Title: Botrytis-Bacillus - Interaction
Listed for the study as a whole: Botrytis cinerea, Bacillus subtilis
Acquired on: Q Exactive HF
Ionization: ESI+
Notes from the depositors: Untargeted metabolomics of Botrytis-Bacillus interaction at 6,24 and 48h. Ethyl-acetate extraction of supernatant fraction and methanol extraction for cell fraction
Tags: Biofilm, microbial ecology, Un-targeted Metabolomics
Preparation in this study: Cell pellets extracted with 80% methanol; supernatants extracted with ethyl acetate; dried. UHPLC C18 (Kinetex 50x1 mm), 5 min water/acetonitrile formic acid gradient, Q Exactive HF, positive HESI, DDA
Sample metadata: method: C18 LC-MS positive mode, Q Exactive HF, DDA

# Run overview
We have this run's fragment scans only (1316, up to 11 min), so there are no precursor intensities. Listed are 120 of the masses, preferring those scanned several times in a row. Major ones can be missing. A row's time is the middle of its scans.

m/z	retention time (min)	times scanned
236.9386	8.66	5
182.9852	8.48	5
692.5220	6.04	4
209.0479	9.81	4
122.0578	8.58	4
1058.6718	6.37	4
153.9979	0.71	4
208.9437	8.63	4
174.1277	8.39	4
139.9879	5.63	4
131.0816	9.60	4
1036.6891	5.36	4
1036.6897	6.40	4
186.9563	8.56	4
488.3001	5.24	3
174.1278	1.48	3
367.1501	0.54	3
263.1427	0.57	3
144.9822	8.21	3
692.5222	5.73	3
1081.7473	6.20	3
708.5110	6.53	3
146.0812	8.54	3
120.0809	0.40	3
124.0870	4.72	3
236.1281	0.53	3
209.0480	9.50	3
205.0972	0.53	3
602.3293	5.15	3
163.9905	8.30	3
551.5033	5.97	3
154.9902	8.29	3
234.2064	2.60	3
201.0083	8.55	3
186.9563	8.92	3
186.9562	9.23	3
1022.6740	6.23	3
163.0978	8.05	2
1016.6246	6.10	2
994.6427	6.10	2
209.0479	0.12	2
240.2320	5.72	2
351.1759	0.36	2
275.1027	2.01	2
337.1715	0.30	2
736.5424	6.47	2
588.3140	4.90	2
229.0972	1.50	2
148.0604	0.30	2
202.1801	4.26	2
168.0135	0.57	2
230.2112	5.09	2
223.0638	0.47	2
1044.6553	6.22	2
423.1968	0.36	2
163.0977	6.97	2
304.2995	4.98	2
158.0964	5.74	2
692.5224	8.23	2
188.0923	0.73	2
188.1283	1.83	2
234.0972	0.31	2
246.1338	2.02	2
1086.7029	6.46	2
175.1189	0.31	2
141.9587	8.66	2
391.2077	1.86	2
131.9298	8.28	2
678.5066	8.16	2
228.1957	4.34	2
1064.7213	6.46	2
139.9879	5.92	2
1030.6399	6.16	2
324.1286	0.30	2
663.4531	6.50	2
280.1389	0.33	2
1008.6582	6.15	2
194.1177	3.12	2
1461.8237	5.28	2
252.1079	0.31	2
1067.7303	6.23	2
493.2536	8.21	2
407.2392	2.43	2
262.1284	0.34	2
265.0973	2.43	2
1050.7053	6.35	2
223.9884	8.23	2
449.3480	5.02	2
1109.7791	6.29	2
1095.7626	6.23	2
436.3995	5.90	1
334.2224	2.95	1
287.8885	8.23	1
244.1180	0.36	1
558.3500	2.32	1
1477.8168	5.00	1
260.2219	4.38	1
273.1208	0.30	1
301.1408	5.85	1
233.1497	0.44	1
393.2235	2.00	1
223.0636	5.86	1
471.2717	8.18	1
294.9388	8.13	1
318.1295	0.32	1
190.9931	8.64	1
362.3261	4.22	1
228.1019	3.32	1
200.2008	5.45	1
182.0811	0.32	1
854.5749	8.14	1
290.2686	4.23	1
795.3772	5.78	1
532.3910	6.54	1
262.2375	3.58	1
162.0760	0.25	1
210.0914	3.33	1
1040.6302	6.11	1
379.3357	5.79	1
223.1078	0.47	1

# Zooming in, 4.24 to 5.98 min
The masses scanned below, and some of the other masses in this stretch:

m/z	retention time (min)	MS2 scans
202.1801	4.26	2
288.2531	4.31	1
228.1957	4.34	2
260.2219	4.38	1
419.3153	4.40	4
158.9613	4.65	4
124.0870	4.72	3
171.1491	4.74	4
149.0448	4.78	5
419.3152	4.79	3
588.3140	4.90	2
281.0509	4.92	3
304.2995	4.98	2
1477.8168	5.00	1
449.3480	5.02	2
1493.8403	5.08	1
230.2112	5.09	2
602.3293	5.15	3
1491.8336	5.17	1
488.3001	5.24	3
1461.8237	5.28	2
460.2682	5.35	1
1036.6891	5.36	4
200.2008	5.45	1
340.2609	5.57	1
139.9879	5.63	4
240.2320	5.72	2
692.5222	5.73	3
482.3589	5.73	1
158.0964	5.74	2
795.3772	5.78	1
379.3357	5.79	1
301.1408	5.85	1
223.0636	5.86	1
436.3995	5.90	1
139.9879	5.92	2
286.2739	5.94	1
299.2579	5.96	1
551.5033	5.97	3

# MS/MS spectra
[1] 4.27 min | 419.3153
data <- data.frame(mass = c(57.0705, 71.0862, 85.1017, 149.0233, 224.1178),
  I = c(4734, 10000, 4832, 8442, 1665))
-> C26H43O4+; most likely C26H42O4 as [M+H]+. No structure assigned.
Peaks:
- 57.0705 = C4H9+
- 71.0862 = C5H11+
- 85.1017 = C6H13+
- 149.0233 = C8H5O3+

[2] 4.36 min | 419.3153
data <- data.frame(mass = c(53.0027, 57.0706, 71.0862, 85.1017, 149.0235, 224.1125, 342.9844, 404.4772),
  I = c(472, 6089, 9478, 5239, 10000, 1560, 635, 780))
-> C26H43O4+; most likely C26H42O4 as [M+H]+. No structure assigned.
Peaks:
- 53.0027 = C3HO+
- 57.0706 = C4H9+
- 71.0862 = C5H11+
- 85.1017 = C6H13+
- 149.0235 = C8H5O3+

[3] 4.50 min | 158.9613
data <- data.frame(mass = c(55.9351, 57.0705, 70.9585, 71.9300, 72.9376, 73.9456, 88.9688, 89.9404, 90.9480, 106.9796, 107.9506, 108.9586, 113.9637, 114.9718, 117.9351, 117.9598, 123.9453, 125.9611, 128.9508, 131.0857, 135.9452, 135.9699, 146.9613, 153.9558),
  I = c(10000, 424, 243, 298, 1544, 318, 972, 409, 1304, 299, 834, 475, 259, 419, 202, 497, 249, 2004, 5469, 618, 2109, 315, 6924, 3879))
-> Reads as inorganic or metal-containing ion.

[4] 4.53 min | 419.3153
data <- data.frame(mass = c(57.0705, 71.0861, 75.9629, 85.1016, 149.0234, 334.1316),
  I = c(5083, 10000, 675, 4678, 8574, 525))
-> C26H43O4+; most likely C26H42O4 as [M+H]+. No structure assigned.
Peaks:
- 57.0705 = C4H9+
- 71.0861 = C5H11+
- 85.1016 = C6H13+
- 149.0234 = C8H5O3+

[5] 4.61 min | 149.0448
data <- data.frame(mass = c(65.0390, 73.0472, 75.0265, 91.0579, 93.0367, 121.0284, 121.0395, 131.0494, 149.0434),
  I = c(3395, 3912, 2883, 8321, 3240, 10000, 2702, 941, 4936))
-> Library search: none. Formula: undetermined. Low-mass fragments fit 121.0395 C6H5N2O+.

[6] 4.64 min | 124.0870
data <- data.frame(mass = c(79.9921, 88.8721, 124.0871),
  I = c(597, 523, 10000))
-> Ion formula probably C6H10N3+. A better scan would help confirm this.

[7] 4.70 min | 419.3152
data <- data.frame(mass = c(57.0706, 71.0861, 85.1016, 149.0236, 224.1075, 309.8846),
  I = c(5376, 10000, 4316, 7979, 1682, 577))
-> C26H43O4+; most likely C26H42O4 as [M+H]+. No structure assigned.
Peaks:
- 57.0706 = C4H9+
- 71.0861 = C5H11+
- 85.1016 = C6H13+
- 149.0236 = C8H5O3+

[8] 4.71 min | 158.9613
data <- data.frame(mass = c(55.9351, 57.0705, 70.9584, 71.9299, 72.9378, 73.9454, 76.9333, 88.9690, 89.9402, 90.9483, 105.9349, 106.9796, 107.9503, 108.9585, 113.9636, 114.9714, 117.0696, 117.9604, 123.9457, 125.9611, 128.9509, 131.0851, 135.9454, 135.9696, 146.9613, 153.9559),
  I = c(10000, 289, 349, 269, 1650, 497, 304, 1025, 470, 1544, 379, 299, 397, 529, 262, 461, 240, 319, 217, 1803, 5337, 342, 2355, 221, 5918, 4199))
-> Reads as salt cluster ion.

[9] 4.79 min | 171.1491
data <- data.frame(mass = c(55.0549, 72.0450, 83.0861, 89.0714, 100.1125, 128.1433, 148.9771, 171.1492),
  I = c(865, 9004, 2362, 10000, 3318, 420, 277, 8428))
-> C9H19N2O+; most likely C9H18N2O as [M+H]+. No structure assigned.
Candidates for C9H18N2O [M+H]+, with the chance of each:
- 3-Cyclohexyl-1,1-dimethylurea, CN(C)C(=O)NC1CCCCC1, p=28%
- none of these, p=72%
Peaks:
- 55.0549 = C4H7+
- 72.0450 = C3H6NO+ (loss of C6H13N)
- 83.0861 = C6H11+ (loss of C3H8N2O)
- 89.0714 = C3H9N2O+ (loss of C6H10)
- 100.1125 = C6H14N+ (loss of C3H5NO)
- 128.1433 = C8H18N+ (loss of HNCO)
- 171.1492 = C9H19N2O+ precursor

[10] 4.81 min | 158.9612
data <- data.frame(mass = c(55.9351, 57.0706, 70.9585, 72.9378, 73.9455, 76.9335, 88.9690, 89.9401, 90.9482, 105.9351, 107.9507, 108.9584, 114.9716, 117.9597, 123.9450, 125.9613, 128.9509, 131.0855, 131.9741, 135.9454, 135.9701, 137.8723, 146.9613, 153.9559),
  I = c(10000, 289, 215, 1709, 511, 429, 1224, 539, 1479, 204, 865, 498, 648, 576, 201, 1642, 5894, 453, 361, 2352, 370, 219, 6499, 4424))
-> Reads as inorganic or metal-containing ion.

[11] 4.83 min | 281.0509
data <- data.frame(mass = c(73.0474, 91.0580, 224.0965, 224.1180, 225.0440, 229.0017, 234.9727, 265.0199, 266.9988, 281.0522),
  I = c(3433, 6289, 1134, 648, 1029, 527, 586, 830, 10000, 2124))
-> Reads as siloxane background ion.

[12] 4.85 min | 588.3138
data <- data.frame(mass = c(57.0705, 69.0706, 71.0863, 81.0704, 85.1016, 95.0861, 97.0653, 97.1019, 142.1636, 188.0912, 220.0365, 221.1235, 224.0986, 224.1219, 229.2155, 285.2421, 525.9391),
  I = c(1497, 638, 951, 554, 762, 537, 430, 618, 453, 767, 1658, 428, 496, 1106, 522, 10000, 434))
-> C25H51NO12P+; most likely C25H50NO12P as [M+H]+. No structure assigned.
Candidates for C25H50NO12P [M+H]+, with the chance of each:
- CCCCCCCCCCCCCC(=O)OCC(O)COP(=O)(O)OCCNCC1(O)OCC(O)C(O)C1O (in silico), p=9%
- CCCCCCCCCCCCCC(=O)OCC(O)COP(=O)(O)OCCNC1OC(CO)C(O)C(O)C1O (in silico), p=7%
- none of these, p=84%
Peaks:
- 57.0705 = C4H9+
- 69.0706 = C5H9+
- 71.0863 = C5H11+
- 81.0704 = C6H9+
- 85.1016 = C6H13+
- 95.0861 = C7H11+
- 97.0653 = C6H9O+
- 97.1019 = C7H13+
- 188.0912 = C8H14NO4+
- 220.0365 = C7H11NO5P+
- 285.2421 = C17H33O3+

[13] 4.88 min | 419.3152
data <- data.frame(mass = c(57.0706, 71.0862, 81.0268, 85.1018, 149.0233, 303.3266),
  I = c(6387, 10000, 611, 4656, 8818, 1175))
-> C26H43O4+; most likely C26H42O4 as [M+H]+. No structure assigned. Likely class: Benzene and substituted derivatives.
Peaks:
- 57.0706 = C4H9+
- 71.0862 = C5H11+
- 85.1018 = C6H13+
- 149.0233 = C8H5O3+

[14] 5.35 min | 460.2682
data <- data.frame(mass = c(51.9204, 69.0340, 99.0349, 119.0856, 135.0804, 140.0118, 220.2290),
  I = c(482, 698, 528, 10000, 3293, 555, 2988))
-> Composition C26H38NO6+; not identified further. A better scan would help confirm this.
Peaks:
- 69.0340 = C4H5O+
- 119.0856 = C9H11+
- 135.0804 = C9H11O+

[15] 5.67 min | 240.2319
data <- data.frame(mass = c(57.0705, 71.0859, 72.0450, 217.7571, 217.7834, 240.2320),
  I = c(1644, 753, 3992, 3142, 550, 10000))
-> C15H30NO+; most likely C15H29NO as [M+H]+. No structure assigned.
Candidates for C15H29NO [M+H]+, with the chance of each:
- pentadec-2-enal oxime, CCCCCCCCCCCCC=CC=NO, p=12%
- none of these, p=88%
Peaks:
- 57.0705 = C4H9+
- 71.0859 = C5H11+
- 72.0450 = C3H6NO+
- 240.2320 = C15H30NO+ precursor

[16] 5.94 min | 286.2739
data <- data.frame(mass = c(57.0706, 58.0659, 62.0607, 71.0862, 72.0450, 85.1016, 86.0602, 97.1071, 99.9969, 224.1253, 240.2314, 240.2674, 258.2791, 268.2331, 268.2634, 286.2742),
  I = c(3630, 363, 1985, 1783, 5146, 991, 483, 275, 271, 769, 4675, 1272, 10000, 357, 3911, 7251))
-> C17H36NO2+; most likely C17H35NO2 as [M+H]+. No structure assigned.
Peaks:
- 57.0706 = C4H9+
- 62.0607 = C2H8NO+
- 71.0862 = C5H11+
- 72.0450 = C3H6NO+
- 85.1016 = C6H13+
- 86.0602 = C4H8NO+
- 258.2791 = C16H36NO+ (loss of CO)
- 268.2634 = C17H34NO+ (loss of H2O)
- 286.2742 = C17H36NO2+ precursor

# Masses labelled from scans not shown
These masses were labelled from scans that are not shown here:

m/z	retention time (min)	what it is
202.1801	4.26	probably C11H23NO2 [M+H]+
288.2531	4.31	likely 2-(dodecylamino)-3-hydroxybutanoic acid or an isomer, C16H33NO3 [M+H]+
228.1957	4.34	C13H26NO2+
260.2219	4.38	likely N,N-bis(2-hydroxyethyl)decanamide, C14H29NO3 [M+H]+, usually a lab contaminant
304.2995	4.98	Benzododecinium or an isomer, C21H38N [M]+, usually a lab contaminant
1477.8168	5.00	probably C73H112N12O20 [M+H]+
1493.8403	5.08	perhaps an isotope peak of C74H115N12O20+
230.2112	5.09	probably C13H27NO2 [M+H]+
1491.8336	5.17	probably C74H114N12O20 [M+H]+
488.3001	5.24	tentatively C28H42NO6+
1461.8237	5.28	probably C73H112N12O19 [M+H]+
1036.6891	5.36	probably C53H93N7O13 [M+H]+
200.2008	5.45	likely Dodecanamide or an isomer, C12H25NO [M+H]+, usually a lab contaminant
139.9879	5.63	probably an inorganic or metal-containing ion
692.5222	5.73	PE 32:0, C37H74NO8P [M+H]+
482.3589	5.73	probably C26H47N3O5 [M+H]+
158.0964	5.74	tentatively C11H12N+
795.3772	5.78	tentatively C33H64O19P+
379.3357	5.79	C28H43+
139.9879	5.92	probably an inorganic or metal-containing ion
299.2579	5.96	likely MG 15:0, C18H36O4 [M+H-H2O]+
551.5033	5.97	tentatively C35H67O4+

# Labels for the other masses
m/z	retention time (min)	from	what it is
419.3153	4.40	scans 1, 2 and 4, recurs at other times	probably C26H42O4 [M+H]+ (perhaps background, or a peak's tail)
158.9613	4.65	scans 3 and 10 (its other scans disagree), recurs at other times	probably an inorganic or metal-containing ion (perhaps background, or a peak's tail)
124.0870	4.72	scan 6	tentatively C6H10N3+
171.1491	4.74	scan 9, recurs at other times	probably C9H18N2O [M+H]+ (perhaps background, or a peak's tail)
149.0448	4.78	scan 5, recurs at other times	no label (perhaps background, or a peak's tail)
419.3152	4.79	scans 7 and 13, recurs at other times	probably C26H42O4 [M+H]+ (perhaps background, or a peak's tail)
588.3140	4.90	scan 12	probably C25H50NO12P [M+H]+
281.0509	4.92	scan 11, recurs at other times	probably a siloxane background ion (perhaps background, or a peak's tail)
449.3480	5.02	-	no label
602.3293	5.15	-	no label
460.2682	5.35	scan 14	probably C26H38NO6+
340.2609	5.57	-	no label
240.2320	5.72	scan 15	probably C15H29NO [M+H]+
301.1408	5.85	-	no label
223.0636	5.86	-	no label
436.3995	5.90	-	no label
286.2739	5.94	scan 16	probably C17H35NO2 [M+H]+